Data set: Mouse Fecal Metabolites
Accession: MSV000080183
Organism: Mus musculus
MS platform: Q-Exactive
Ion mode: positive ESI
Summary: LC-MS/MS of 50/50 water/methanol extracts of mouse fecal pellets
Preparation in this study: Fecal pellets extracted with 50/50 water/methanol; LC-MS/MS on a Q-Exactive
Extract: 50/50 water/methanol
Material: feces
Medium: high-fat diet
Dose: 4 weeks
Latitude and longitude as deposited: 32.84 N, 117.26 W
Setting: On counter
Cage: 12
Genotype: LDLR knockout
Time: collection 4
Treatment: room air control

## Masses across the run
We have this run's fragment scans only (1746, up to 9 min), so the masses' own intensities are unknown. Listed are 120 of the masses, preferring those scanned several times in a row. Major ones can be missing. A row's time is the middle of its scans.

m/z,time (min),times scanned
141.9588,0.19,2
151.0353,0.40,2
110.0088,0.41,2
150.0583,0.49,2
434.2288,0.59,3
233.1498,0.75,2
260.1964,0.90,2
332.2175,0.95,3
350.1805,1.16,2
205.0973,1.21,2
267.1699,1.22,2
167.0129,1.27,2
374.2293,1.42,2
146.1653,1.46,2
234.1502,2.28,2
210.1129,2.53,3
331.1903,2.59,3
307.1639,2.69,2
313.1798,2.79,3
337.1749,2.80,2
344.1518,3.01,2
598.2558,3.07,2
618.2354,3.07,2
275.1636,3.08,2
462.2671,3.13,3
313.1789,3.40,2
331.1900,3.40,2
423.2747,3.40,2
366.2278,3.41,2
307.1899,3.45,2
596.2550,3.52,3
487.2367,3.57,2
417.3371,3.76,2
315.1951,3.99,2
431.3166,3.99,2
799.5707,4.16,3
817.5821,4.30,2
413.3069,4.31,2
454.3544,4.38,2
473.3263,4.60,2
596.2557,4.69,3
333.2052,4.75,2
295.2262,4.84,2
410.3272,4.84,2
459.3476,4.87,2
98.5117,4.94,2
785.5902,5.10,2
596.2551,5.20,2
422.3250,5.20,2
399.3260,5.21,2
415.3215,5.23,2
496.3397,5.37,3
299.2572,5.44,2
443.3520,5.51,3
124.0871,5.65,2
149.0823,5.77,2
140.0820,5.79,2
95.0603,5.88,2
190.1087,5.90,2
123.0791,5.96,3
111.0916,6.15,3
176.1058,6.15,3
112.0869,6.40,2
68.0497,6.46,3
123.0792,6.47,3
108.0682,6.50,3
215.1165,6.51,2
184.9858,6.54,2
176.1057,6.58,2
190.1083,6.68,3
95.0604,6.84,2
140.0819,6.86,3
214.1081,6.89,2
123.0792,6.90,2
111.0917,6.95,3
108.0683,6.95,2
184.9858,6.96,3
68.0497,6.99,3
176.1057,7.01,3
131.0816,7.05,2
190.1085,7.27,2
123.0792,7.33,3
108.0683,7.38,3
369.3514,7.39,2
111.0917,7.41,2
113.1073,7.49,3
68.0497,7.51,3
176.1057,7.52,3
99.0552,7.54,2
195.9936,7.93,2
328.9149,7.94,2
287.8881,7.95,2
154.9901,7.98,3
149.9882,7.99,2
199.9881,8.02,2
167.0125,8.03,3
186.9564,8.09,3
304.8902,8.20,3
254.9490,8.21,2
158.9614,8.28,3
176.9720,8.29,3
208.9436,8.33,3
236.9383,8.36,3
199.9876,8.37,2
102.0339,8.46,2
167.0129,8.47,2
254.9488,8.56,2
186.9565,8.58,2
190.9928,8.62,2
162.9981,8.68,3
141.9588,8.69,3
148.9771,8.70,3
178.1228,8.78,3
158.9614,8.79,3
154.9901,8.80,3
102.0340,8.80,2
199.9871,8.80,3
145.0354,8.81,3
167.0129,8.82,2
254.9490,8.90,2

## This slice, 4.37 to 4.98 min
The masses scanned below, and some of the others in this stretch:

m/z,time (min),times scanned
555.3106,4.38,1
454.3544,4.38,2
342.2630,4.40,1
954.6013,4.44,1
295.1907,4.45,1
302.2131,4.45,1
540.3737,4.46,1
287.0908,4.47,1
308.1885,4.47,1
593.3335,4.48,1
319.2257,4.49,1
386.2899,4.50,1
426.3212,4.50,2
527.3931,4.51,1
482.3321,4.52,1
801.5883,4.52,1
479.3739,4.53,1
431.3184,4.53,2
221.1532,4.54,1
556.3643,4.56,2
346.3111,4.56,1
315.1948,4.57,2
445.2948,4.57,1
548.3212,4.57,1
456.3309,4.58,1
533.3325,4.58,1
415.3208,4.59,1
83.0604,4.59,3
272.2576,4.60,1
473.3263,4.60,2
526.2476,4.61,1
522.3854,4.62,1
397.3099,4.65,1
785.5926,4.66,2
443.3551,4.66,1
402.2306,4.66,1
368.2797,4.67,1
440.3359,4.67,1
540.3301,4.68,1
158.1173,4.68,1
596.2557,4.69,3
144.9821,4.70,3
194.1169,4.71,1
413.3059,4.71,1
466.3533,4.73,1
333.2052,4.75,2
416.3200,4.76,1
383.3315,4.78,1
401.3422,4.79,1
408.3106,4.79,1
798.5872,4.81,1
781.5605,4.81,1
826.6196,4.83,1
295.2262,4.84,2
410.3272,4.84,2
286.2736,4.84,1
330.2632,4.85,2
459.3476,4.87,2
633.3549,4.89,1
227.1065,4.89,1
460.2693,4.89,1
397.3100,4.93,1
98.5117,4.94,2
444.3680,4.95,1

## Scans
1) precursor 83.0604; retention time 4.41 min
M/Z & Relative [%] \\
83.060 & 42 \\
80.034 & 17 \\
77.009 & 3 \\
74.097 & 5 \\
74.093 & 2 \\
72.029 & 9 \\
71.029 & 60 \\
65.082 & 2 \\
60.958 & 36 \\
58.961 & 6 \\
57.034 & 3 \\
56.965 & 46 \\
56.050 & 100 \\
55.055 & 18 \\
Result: The ion is C4H7N2+. This scan alone may not settle the call.

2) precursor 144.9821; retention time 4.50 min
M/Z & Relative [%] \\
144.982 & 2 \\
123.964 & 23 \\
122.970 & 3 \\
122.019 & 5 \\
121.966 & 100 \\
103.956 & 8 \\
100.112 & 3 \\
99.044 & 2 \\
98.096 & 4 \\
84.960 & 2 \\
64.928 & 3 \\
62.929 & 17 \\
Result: Likely inorganic or metal-containing ion. Confidence 0.80.

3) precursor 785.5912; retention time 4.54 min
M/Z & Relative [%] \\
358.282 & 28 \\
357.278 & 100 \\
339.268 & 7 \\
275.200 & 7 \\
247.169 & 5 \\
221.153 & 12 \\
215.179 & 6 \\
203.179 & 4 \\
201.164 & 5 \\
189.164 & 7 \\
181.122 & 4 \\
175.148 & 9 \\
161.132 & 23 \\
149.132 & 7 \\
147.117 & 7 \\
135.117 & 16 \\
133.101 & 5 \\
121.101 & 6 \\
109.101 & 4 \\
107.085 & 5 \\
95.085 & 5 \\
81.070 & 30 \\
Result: The ion is C48H81O8+. Confidence 1.00.
Peak assignments: m/z 357.278 C24H37O2+; m/z 339.268 C24H35O+; m/z 275.200 C18H27O2+; m/z 247.169 C16H23O2+; m/z 221.153 C14H21O2+; m/z 215.179 C16H23+; m/z 203.179 C15H23+; m/z 201.164 C15H21+; m/z 189.164 C14H21+; m/z 181.122 C11H17O2+; m/z 175.148 C13H19+; m/z 161.132 C12H17+; m/z 149.132 C11H17+; m/z 147.117 C11H15+; m/z 135.117 C10H15+; m/z 133.101 C10H13+; m/z 121.101 C9H13+; m/z 109.101 C8H13+; m/z 107.085 C8H11+; m/z 95.085 C7H11+; m/z 81.070 C6H9+

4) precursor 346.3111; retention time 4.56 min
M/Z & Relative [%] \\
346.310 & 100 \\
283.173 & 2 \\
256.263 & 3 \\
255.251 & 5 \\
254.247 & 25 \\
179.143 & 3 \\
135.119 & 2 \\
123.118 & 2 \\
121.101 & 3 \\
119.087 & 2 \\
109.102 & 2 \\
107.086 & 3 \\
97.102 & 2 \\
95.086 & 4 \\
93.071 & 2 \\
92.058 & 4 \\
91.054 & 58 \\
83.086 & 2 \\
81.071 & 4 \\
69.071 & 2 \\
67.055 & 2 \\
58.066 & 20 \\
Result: Tentatively CC(=O)CCCCCCCCCCCC[N+](C)(C)Cc1ccccc1 or a related isomer (C23H40NO, [M]+). Confidence 0.69.
Peak assignments: m/z 346.310 precursor; m/z 256.263 C16H34NO+ (loss of C7H6); m/z 254.247 C16H32NO+ (loss of C7H8); m/z 179.143 C12H19O+; m/z 121.101 C9H13+; m/z 109.102 C8H13+; m/z 107.086 C8H11+; m/z 95.086 C7H11+; m/z 91.054 C7H7+; m/z 81.071 C6H9+; m/z 58.066 C3H8N+

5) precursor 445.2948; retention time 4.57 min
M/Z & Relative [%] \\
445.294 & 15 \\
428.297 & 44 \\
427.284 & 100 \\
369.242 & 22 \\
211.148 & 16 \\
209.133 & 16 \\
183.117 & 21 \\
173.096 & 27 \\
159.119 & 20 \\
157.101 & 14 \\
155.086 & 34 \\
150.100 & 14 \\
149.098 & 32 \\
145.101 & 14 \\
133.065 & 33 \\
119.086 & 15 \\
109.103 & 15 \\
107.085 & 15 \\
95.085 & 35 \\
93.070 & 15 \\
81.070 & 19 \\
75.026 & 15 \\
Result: The ion is C27H41O5+. Confidence 1.00.
Peak assignments: m/z 445.294 precursor; m/z 427.284 C27H39O4+ (loss of H2O); m/z 369.242 C24H33O3+ (loss of C3H8O2); m/z 211.148 C16H19+; m/z 209.133 C16H17+; m/z 183.117 C14H15+; m/z 173.096 C12H13O+; m/z 157.101 C12H13+; m/z 155.086 C12H11+; m/z 145.101 C11H13+; m/z 133.065 C9H9O+; m/z 119.086 C9H11+; m/z 109.103 C8H13+; m/z 107.085 C8H11+; m/z 95.085 C7H11+; m/z 93.070 C7H9+; m/z 81.070 C6H9+

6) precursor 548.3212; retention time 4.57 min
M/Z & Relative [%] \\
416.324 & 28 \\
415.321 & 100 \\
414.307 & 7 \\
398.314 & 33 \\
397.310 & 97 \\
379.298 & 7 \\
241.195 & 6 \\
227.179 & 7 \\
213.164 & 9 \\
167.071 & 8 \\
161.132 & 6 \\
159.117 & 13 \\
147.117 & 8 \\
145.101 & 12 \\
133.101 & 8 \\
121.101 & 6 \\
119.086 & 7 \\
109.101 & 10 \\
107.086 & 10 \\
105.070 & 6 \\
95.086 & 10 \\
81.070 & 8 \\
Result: Likely formula C27H46O8S ([M+NH4]+, ion C27H50NO8S+). Confidence 0.89.
Ranked candidates for C27H46O8S [M+NH4]+: CC(CCCC(C)C1CCC2C3C(O)CC4CC(OS(=O)(=O)O)CCC4(C)C3CC(O)C12C)C(=O)O (in silico) 0.10; not listed 0.90
Peak assignments: m/z 415.321 C24H47O3S+; m/z 414.307 C23H44NO3S+; m/z 397.310 C24H45O2S+; m/z 241.195 C18H25+; m/z 227.179 C17H23+; m/z 213.164 C16H21+; m/z 167.071 C9H11O3+; m/z 161.132 C12H17+; m/z 159.117 C12H15+; m/z 147.117 C11H15+; m/z 145.101 C11H13+; m/z 133.101 C10H13+; m/z 121.101 C9H13+; m/z 119.086 C9H11+; m/z 109.101 C8H13+; m/z 107.086 C8H11+; m/z 105.070 C8H9+; m/z 95.086 C7H11+; m/z 81.070 C6H9+

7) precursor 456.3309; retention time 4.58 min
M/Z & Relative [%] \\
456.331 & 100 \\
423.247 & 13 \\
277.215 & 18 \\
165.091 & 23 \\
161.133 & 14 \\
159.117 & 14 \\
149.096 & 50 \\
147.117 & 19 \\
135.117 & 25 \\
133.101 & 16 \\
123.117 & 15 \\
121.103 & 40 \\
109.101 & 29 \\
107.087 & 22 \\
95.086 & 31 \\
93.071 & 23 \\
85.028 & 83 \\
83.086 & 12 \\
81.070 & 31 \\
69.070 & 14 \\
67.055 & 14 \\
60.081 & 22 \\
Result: CAR 18:2;O2, C25H45NO6, [M+H]+; acylcarnitine by its class-specific fragments.
Peak assignments: m/z 456.331 precursor; m/z 277.215 C18H29O2+; m/z 165.091 C10H13O2+; m/z 161.133 C12H17+; m/z 159.117 C12H15+; m/z 149.096 C10H13O+; m/z 147.117 C11H15+; m/z 135.117 C10H15+; m/z 133.101 C10H13+; m/z 123.117 C9H15+; m/z 109.101 C8H13+; m/z 107.087 C8H11+; m/z 95.086 C7H11+; m/z 93.071 C7H9+; m/z 85.028 C4H5O2+; m/z 83.086 C6H11+; m/z 81.070 C6H9+; m/z 69.070 C5H9+; m/z 67.055 C5H7+; m/z 60.081 C3H10N+

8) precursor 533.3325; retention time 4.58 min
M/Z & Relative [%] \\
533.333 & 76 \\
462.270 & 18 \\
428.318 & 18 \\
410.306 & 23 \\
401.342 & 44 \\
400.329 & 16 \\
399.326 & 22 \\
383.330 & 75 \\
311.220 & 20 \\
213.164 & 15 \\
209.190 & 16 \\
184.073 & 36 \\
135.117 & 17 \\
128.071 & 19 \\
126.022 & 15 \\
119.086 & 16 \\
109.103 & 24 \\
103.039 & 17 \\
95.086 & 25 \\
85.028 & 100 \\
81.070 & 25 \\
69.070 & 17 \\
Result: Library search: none. Formula: undetermined. Fragments with one fitting formula: 135.117 C10H15+, 119.086 C9H11+, 109.103 C8H13+, 103.039 C4H7O3+, 95.086 C7H11+, 85.028 C4H5O2+, 81.070 C6H9+, 69.070 C5H9+.

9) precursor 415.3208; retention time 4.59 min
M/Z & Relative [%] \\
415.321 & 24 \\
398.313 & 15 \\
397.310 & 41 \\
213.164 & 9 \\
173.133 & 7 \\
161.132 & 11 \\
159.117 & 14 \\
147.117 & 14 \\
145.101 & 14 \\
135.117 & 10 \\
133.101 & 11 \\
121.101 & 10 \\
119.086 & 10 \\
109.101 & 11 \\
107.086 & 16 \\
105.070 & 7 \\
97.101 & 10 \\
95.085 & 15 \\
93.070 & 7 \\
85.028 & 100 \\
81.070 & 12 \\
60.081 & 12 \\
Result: The ion is C27H43O3+. Confidence 1.00.
Peak assignments: m/z 415.321 precursor; m/z 397.310 C27H41O2+ (loss of H2O); m/z 213.164 C16H21+; m/z 173.133 C13H17+; m/z 161.132 C12H17+; m/z 159.117 C12H15+; m/z 147.117 C11H15+; m/z 145.101 C11H13+; m/z 135.117 C10H15+; m/z 133.101 C10H13+; m/z 121.101 C9H13+; m/z 119.086 C9H11+; m/z 109.101 C8H13+; m/z 107.086 C8H11+; m/z 105.070 C8H9+; m/z 97.101 C7H13+; m/z 95.085 C7H11+; m/z 93.070 C7H9+; m/z 85.028 C4H5O2+; m/z 81.070 C6H9+

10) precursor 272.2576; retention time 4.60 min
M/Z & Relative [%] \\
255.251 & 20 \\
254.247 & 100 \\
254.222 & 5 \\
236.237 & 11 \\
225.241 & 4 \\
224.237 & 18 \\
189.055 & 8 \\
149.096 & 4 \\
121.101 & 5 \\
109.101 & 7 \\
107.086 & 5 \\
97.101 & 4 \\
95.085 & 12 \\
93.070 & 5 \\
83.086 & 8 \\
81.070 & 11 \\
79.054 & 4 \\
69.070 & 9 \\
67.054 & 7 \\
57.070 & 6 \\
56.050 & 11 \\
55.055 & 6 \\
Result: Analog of SPB 17:1;O2; mass difference -14.0157, -CH2. That gives C16H33NO2 ([M+H]+). Likely change: one CH2 fewer (demethylated form or lower homolog). The scaffold is a hypothesis.
Peak assignments: m/z 254.247 C16H32NO+ (loss of H2O); m/z 236.237 C16H30N+ (loss of 2 H2O); m/z 224.237 C15H30N+ (loss of CH4O2); m/z 121.101 C9H13+; m/z 109.101 C8H13+; m/z 107.086 C8H11+; m/z 97.101 C7H13+; m/z 95.085 C7H11+; m/z 93.070 C7H9+; m/z 83.086 C6H11+; m/z 81.070 C6H9+; m/z 79.054 C6H7+; m/z 69.070 C5H9+; m/z 67.054 C5H7+; m/z 57.070 C4H9+; m/z 56.050 C3H6N+; m/z 55.055 C4H7+

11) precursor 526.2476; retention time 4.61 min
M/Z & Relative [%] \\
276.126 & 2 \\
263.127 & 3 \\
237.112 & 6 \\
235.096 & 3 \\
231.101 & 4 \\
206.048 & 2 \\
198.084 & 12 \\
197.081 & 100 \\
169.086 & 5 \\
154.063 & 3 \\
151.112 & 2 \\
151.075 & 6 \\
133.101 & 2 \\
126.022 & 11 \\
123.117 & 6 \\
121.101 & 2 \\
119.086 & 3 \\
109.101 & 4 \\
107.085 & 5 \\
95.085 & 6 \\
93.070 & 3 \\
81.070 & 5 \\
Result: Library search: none. Formula: undetermined. Fragments with one fitting formula: 123.117 C9H15+, 107.085 C8H11+, 95.085 C7H11+.

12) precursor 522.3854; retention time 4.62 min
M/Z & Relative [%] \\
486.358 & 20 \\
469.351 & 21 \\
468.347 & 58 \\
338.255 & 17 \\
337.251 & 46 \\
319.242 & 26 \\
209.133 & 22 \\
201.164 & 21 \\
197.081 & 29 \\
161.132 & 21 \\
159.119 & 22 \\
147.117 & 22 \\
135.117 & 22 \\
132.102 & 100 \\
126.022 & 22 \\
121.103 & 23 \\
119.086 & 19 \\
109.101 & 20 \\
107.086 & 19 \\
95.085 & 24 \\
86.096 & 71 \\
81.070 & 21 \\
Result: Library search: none. Formula: undetermined. Fragments with one fitting formula: 161.132 C12H17+, 147.117 C11H15+, 135.117 C10H15+, 119.086 C9H11+, 109.101 C8H13+, 107.086 C8H11+, 95.085 C7H11+, 86.096 C5H12N+, 81.070 C6H9+. Commonly read as 86.096 (leucine or isoleucine immonium), though other structures fit.

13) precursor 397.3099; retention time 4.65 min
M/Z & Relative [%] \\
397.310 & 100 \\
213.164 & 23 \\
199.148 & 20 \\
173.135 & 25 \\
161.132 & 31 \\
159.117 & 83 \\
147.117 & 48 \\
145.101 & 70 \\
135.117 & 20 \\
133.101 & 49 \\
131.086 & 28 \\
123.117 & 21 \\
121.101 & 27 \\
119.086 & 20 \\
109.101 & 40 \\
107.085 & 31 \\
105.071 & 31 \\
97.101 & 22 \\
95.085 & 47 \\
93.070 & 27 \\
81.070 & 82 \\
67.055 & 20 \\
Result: The ion is C27H41O2+. Confidence 1.00. Likely class: Steroids and steroid derivatives.
Peak assignments: m/z 397.310 precursor; m/z 213.164 C16H21+; m/z 199.148 C15H19+; m/z 161.132 C12H17+; m/z 159.117 C12H15+; m/z 147.117 C11H15+; m/z 145.101 C11H13+; m/z 135.117 C10H15+; m/z 133.101 C10H13+; m/z 131.086 C10H11+; m/z 123.117 C9H15+; m/z 121.101 C9H13+; m/z 119.086 C9H11+; m/z 109.101 C8H13+; m/z 107.085 C8H11+; m/z 105.071 C8H9+; m/z 97.101 C7H13+; m/z 95.085 C7H11+; m/z 93.070 C7H9+; m/z 81.070 C6H9+; m/z 67.055 C5H7+

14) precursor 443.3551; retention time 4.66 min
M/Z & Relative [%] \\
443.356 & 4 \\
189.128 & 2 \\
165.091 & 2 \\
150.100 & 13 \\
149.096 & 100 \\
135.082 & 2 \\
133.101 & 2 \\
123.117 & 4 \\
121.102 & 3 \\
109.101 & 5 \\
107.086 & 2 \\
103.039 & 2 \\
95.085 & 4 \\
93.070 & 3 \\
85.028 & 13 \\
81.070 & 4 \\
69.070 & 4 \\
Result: The ion is C29H47O3+. Confidence 0.99.
Peak assignments: m/z 443.356 precursor; m/z 149.096 C10H13O+; m/z 109.101 C8H13+; m/z 95.085 C7H11+; m/z 85.028 C4H5O2+; m/z 81.070 C6H9+

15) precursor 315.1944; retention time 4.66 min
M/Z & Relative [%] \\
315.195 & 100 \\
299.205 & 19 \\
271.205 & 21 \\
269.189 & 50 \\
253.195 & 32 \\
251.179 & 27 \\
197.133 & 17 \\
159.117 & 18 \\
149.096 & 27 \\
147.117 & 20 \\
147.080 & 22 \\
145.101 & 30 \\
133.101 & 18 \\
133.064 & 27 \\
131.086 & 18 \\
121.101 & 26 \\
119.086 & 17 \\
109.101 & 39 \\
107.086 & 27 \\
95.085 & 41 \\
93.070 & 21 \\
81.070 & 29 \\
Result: The ion is C20H27O3+. Confidence 1.00.
Peak assignments: m/z 315.195 precursor; m/z 271.205 C19H27O+ (loss of CO2); m/z 269.189 C19H25O+ (loss of CH2O2); m/z 253.195 C19H25+ (loss of CH2O3); m/z 251.179 C19H23+ (loss of CH2O2 + H2O); m/z 197.133 C15H17+; m/z 159.117 C12H15+; m/z 149.096 C10H13O+; m/z 147.117 C11H15+; m/z 147.080 C10H11O+; m/z 145.101 C11H13+; m/z 133.101 C10H13+; m/z 133.064 C9H9O+; m/z 131.086 C10H11+; m/z 121.101 C9H13+; m/z 119.086 C9H11+; m/z 109.101 C8H13+; m/z 107.086 C8H11+; m/z 95.085 C7H11+; m/z 93.070 C7H9+; m/z 81.070 C6H9+

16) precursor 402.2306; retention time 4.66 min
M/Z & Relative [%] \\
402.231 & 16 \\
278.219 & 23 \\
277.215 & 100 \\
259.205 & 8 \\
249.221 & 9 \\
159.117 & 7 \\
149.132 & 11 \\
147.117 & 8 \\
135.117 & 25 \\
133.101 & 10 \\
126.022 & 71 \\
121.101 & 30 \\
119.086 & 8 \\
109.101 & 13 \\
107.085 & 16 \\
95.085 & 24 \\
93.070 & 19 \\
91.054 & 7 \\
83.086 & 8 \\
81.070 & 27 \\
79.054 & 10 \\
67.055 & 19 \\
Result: Tentatively the lipid FA 18:3;O amide of taurine (C20H35NO5S, [M+H]+). Confidence 0.62.
Peak assignments: m/z 402.231 precursor; m/z 277.215 C18H29O2+; m/z 259.205 C18H27O+; m/z 249.221 C17H29O+; m/z 159.117 C12H15+; m/z 149.132 C11H17+; m/z 147.117 C11H15+; m/z 135.117 C10H15+; m/z 133.101 C10H13+; m/z 126.022 C2H8NO3S+; m/z 121.101 C9H13+; m/z 119.086 C9H11+; m/z 109.101 C8H13+; m/z 107.085 C8H11+; m/z 95.085 C7H11+; m/z 93.070 C7H9+; m/z 91.054 C7H7+; m/z 83.086 C6H11+; m/z 81.070 C6H9+; m/z 79.054 C6H7+; m/z 67.055 C5H7+

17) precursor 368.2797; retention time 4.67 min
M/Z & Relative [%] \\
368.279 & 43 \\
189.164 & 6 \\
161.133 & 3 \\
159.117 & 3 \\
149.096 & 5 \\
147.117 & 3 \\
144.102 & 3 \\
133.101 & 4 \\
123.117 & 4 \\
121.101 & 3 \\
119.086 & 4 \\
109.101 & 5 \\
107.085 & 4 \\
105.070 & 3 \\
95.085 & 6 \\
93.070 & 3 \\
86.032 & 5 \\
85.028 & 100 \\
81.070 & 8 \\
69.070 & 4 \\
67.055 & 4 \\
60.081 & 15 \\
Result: The ion is C21H38NO4+. Confidence 1.00.
Peak assignments: m/z 368.279 precursor; m/z 189.164 C14H21+; m/z 149.096 C10H13O+; m/z 133.101 C10H13+; m/z 123.117 C9H15+; m/z 109.101 C8H13+; m/z 95.085 C7H11+; m/z 85.028 C4H5O2+; m/z 81.070 C6H9+; m/z 69.070 C5H9+; m/z 60.081 C3H10N+

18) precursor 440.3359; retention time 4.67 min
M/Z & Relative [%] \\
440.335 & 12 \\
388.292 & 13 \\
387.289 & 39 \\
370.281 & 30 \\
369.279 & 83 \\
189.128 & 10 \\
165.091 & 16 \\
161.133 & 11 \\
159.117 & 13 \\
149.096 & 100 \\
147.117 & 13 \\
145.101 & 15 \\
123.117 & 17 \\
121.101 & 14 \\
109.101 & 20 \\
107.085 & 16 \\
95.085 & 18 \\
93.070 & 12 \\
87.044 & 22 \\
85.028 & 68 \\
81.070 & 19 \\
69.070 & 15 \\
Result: Lipid: CAR 18:2;O (C25H45NO5, [M+H]+). Only the carbons, unsaturation and extra oxygens of the chain are known.
Peak assignments: m/z 440.335 precursor; m/z 387.289 C25H39O3+ (loss of 2 H2O + NH3); m/z 369.279 C25H37O2+; m/z 189.128 C13H17O+; m/z 165.091 C10H13O2+; m/z 161.133 C12H17+; m/z 159.117 C12H15+; m/z 149.096 C10H13O+; m/z 147.117 C11H15+; m/z 145.101 C11H13+; m/z 123.117 C9H15+; m/z 121.101 C9H13+; m/z 109.101 C8H13+; m/z 107.085 C8H11+; m/z 95.085 C7H11+; m/z 93.070 C7H9+; m/z 87.044 C4H7O2+; m/z 85.028 C4H5O2+; m/z 81.070 C6H9+; m/z 69.070 C5H9+

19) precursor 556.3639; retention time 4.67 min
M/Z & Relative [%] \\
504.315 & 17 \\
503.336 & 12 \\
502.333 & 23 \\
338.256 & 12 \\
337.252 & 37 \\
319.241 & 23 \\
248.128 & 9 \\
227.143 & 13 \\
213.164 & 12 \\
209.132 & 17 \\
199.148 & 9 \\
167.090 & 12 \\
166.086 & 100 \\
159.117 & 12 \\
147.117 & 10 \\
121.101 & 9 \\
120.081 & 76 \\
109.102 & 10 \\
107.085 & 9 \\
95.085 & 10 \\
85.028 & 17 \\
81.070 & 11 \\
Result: Phe-CA, CC(CCC(=O)NC(Cc1ccccc1)C(=O)O)C1CCC2C3C(O)CC4CC(O)CCC4(C)C3CC(O)C12C or a close isomer (C33H49NO6, [M+H]+). Confidence 0.92.
Peak assignments: m/z 504.315 C32H42NO4+; m/z 503.336 C30H47O6+ (loss of C3H3N); m/z 502.333 C33H44NO3+ (loss of 3 H2O); m/z 337.252 C24H33O+; m/z 319.241 C24H31+; m/z 248.128 C14H18NO3+; m/z 227.143 C16H19O+; m/z 213.164 C16H21+; m/z 209.132 C16H17+; m/z 199.148 C15H19+; m/z 166.086 C9H12NO2+; m/z 159.117 C12H15+; m/z 147.117 C11H15+; m/z 121.101 C9H13+; m/z 120.081 C8H10N+; m/z 109.102 C8H13+; m/z 107.085 C8H11+; m/z 95.085 C7H11+; m/z 85.028 C4H5O2+; m/z 81.070 C6H9+

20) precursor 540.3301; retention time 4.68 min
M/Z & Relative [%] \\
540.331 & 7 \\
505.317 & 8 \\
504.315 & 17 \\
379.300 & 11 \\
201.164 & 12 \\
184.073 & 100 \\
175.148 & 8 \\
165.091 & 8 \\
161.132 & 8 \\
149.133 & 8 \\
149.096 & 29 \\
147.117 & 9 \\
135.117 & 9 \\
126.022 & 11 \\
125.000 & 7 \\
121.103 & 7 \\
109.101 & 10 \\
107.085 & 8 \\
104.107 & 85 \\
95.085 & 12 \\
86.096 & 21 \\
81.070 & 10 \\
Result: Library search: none. Ranked ion formulas (unconfirmed): C25H51NO9P+, score 0.24; C32H46NO6+, score 0.23. Fragments with one fitting formula: 161.132 C12H17+, 149.133 C11H17+, 147.117 C11H15+, 135.117 C10H15+, 109.101 C8H13+, 107.085 C8H11+, 104.107 C5H14NO+, 95.085 C7H11+, 86.096 C5H12N+, 81.070 C6H9+. Commonly read as 104.107 (choline), though other structures fit.

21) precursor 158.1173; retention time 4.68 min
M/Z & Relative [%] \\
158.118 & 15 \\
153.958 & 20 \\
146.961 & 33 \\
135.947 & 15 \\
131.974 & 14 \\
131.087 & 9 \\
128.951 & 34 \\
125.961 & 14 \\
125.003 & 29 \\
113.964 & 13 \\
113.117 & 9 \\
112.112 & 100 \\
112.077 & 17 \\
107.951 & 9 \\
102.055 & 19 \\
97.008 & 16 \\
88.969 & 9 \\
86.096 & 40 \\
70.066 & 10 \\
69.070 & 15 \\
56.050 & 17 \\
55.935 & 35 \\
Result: Likely formula C8H15NO2 ([M+H]+, ion C8H16NO2+).

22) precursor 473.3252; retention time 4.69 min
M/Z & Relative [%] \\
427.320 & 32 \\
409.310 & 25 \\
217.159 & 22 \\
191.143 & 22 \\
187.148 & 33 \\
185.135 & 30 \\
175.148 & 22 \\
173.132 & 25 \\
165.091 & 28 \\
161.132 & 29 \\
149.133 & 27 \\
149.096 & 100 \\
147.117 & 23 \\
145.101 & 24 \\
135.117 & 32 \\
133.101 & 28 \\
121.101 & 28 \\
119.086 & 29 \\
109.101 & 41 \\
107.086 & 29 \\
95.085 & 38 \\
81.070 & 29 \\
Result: Level 3: related to the [M+H-H2O]+ ion of Asiatic Acid, CC1CCC2(C(=O)O)CCC3(C)C(=CCC4C5(C)CC(O)C(O)C(C)(CO)C5CCC43C)C2C1C, with +O -CH2 (+1.9793 Da). Ion formula C29H45O5+. The scaffold is a hypothesis.
Peak assignments: m/z 427.320 C28H43O3+ (loss of CH2O2); m/z 409.310 C28H41O2+ (loss of CH2O2 + H2O); m/z 217.159 C15H21O+; m/z 191.143 C13H19O+; m/z 187.148 C14H19+; m/z 175.148 C13H19+; m/z 173.132 C13H17+; m/z 161.132 C12H17+; m/z 149.133 C11H17+; m/z 149.096 C10H13O+; m/z 147.117 C11H15+; m/z 145.101 C11H13+; m/z 135.117 C10H15+; m/z 133.101 C10H13+; m/z 121.101 C9H13+; m/z 119.086 C9H11+; m/z 109.101 C8H13+; m/z 107.086 C8H11+; m/z 95.085 C7H11+; m/z 81.070 C6H9+

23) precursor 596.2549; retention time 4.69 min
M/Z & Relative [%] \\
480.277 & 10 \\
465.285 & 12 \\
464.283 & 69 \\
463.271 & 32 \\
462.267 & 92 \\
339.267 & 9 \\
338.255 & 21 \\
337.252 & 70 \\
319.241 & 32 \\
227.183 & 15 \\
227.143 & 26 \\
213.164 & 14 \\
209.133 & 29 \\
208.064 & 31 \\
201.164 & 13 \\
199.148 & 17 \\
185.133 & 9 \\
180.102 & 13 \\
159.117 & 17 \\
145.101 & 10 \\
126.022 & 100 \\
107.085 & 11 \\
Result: Tentatively 3-Sulfocholyltaurine, CC(CCC(=O)NCCS(=O)(=O)O)C1CCC2C3C(O)CC4CC(OS(=O)(=O)O)CCC4(C)C3CC(O)C12C or a related isomer (C26H45NO10S2, [M+H]+). Confidence 0.52.
Ranked candidates for C26H45NO10S2 [M+H]+: 3-Sulfocholyltaurine, CC(CCC(=O)NCCS(=O)(=O)O)C1CCC2C3C(O)CC4CC(OS(=O)(=O)O)CCC4(C)C3CC(O)C12C 0.18; CC(CCC(=O)NCCS(=O)(=O)O)C1CCC2C3C(OS(=O)(=O)O)CC4CC(O)CCC4(C)C3CC(O)C12C 0.09; CC(CCC(=O)NCCS(=O)(=O)O)C1CCC2C3C(OS(=O)(=O)O)C(O)C4CC(O)CCC4(C)C3CCC12C 0.05; not listed 0.68
Peak assignments: m/z 339.267 C24H35O+; m/z 337.252 C24H33O+; m/z 319.241 C24H31+; m/z 227.183 C14H27S+; m/z 227.143 C16H19O+; m/z 213.164 C16H21+; m/z 209.133 C16H17+; m/z 208.064 C7H14NO4S+; m/z 201.164 C15H21+; m/z 199.148 C15H19+; m/z 185.133 C14H17+; m/z 180.102 C10H14NO2+; m/z 159.117 C12H15+; m/z 145.101 C11H13+; m/z 126.022 C2H8NO3S+; m/z 107.085 C8H11+

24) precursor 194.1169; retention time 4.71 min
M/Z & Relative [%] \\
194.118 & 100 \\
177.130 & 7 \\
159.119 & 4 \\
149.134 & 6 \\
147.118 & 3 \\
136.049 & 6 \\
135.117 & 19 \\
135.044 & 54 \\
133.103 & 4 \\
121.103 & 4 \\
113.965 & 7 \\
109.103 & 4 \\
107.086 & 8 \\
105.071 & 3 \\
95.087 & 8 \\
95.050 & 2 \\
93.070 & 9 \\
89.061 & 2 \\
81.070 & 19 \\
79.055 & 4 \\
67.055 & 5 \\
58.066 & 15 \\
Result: The ion is C11H16NO2+. Confidence 1.00.
Peak assignments: m/z 194.118 precursor; m/z 135.117 C10H15+ (loss of CHNO2); m/z 135.044 C8H7O2+ (loss of C3H9N); m/z 109.103 C8H13+ (loss of C3H3NO2); m/z 107.086 C8H11+ (loss of C3H5NO2); m/z 105.071 C8H9+ (loss of C3H7NO2); m/z 95.087 C7H11+ (loss of C4H5NO2); m/z 93.070 C7H9+; m/z 81.070 C6H9+; m/z 79.055 C6H7+; m/z 67.055 C5H7+; m/z 58.066 C3H8N+

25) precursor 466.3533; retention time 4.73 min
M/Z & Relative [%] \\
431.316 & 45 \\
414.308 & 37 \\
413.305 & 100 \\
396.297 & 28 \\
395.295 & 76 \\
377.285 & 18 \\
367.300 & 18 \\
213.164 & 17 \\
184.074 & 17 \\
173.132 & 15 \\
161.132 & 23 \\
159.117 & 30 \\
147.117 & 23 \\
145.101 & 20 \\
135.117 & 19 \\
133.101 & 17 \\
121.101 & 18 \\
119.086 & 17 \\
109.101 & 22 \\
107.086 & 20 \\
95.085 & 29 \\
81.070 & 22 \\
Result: The ion is C27H48NO5+. Confidence 1.00.
Peak assignments: m/z 431.316 C27H43O4+ (loss of H2O + NH3); m/z 413.305 C27H41O3+ (loss of 2 H2O + NH3); m/z 395.295 C27H39O2+; m/z 377.285 C27H37O+; m/z 367.300 C26H39O+; m/z 213.164 C16H21+; m/z 173.132 C13H17+; m/z 161.132 C12H17+; m/z 159.117 C12H15+; m/z 147.117 C11H15+; m/z 145.101 C11H13+; m/z 135.117 C10H15+; m/z 133.101 C10H13+; m/z 121.101 C9H13+; m/z 119.086 C9H11+; m/z 109.101 C8H13+; m/z 107.086 C8H11+; m/z 95.085 C7H11+; m/z 81.070 C6H9+

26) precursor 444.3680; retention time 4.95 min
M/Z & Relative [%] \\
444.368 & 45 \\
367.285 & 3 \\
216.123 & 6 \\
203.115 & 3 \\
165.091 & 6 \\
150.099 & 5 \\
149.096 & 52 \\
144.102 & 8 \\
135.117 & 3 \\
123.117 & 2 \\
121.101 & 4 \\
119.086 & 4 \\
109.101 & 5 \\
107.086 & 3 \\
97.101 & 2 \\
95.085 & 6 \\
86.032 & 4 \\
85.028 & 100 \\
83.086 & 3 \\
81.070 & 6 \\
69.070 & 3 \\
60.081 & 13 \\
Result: Lipid: CAR 18:0;O (C25H49NO5, [M+H]+). Only the carbons, unsaturation and extra oxygens of the chain are known.
Peak assignments: m/z 444.368 precursor; m/z 216.123 C10H18NO4+; m/z 165.091 C10H13O2+; m/z 149.096 C10H13O+; m/z 144.102 C7H14NO2+; m/z 109.101 C8H13+; m/z 95.085 C7H11+; m/z 85.028 C4H5O2+; m/z 81.070 C6H9+; m/z 60.081 C3H10N+

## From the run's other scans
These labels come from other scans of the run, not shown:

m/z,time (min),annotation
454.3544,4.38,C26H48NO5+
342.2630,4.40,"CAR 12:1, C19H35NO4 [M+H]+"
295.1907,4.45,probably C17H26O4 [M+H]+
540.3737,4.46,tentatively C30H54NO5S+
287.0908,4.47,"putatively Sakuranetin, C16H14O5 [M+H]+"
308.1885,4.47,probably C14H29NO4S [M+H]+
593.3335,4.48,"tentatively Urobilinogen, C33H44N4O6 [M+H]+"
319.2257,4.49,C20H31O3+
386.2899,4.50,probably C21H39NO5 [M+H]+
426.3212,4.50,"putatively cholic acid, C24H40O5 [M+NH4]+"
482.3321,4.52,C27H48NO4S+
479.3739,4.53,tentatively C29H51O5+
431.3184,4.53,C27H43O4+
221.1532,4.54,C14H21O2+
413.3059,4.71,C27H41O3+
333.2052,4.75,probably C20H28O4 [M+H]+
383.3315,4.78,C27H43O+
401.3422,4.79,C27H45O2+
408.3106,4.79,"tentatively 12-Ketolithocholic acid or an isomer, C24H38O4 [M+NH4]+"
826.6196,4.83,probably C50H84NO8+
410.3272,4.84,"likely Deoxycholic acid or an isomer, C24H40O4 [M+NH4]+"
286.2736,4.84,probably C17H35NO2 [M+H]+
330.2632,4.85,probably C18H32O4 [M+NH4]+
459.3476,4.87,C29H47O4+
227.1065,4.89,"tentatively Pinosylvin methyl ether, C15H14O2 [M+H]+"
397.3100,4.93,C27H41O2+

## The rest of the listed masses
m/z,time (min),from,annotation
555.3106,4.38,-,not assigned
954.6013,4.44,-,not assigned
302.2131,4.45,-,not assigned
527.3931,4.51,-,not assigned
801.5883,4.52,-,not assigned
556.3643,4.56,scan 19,"Phe-CA or an isomer, C33H49NO6 [M+H]+"
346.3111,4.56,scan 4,"tentatively CC(=O)CCCCCCCCCCCC[N+](C)(C)Cc1ccccc1 or an isomer, C23H40NO [M]+, usually a lab contaminant"
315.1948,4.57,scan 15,C20H27O3+
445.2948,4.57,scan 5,C27H41O5+
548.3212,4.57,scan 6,probably C27H46O8S [M+NH4]+
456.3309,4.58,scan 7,"CAR 18:2;O2, C25H45NO6 [M+H]+"
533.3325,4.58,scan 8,not assigned
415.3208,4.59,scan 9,C27H43O3+
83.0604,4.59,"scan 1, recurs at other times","probably C4H7N2+ (perhaps background, or a peak's tail)"
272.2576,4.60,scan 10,probably C16H33NO2 [M+H]+
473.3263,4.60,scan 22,C29H45O5+
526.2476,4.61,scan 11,not assigned
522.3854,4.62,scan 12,not assigned
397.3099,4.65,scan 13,C27H41O2+
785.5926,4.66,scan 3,C48H81O8+
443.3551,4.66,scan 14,C29H47O3+
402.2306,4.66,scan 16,"tentatively FA 18:3;O amide of taurine, C20H35NO5S [M+H]+"
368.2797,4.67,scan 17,C21H38NO4+
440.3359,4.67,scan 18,"CAR 18:2;O, C25H45NO5 [M+H]+"
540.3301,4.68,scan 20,not assigned
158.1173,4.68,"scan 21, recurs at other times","probably C8H15NO2 [M+H]+ (perhaps background, or a peak's tail)"
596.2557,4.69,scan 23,"tentatively 3-Sulfocholyltaurine or an isomer, C26H45NO10S2 [M+H]+"
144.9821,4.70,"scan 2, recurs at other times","probably an inorganic or metal-containing ion (perhaps background, or a peak's tail)"
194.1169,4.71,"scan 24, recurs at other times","C11H16NO2+ (perhaps background, or a peak's tail)"
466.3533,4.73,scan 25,C27H48NO5+
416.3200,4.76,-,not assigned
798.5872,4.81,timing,probably [2M+NH4]+ of the molecule that gives 408.3106 (tentatively 12-Ketolithocholic acid or an isomer)
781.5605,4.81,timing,probably [2M+H]+ of the molecule that gives 408.3106 (tentatively 12-Ketolithocholic acid or an isomer)
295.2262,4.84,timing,probably [M+H-H2O]+ of the molecule that gives 330.2632 (C18H32O4)
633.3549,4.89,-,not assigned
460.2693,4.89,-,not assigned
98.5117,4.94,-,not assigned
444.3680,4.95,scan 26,"CAR 18:0;O, C25H49NO5 [M+H]+"

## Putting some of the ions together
- At 4.79 min, 3 masses probably come from one molecule, tentatively 12-Ketolithocholic acid or an isomer (C24H38O4): 408.3106 [M+NH4]+, 781.5605 [2M+H]+ and 798.5872 [2M+NH4]+.
- At 4.85 min, 2 masses probably come from one molecule, C18H32O4: 330.2632 [M+NH4]+ and 295.2262 [M+H-H2O]+.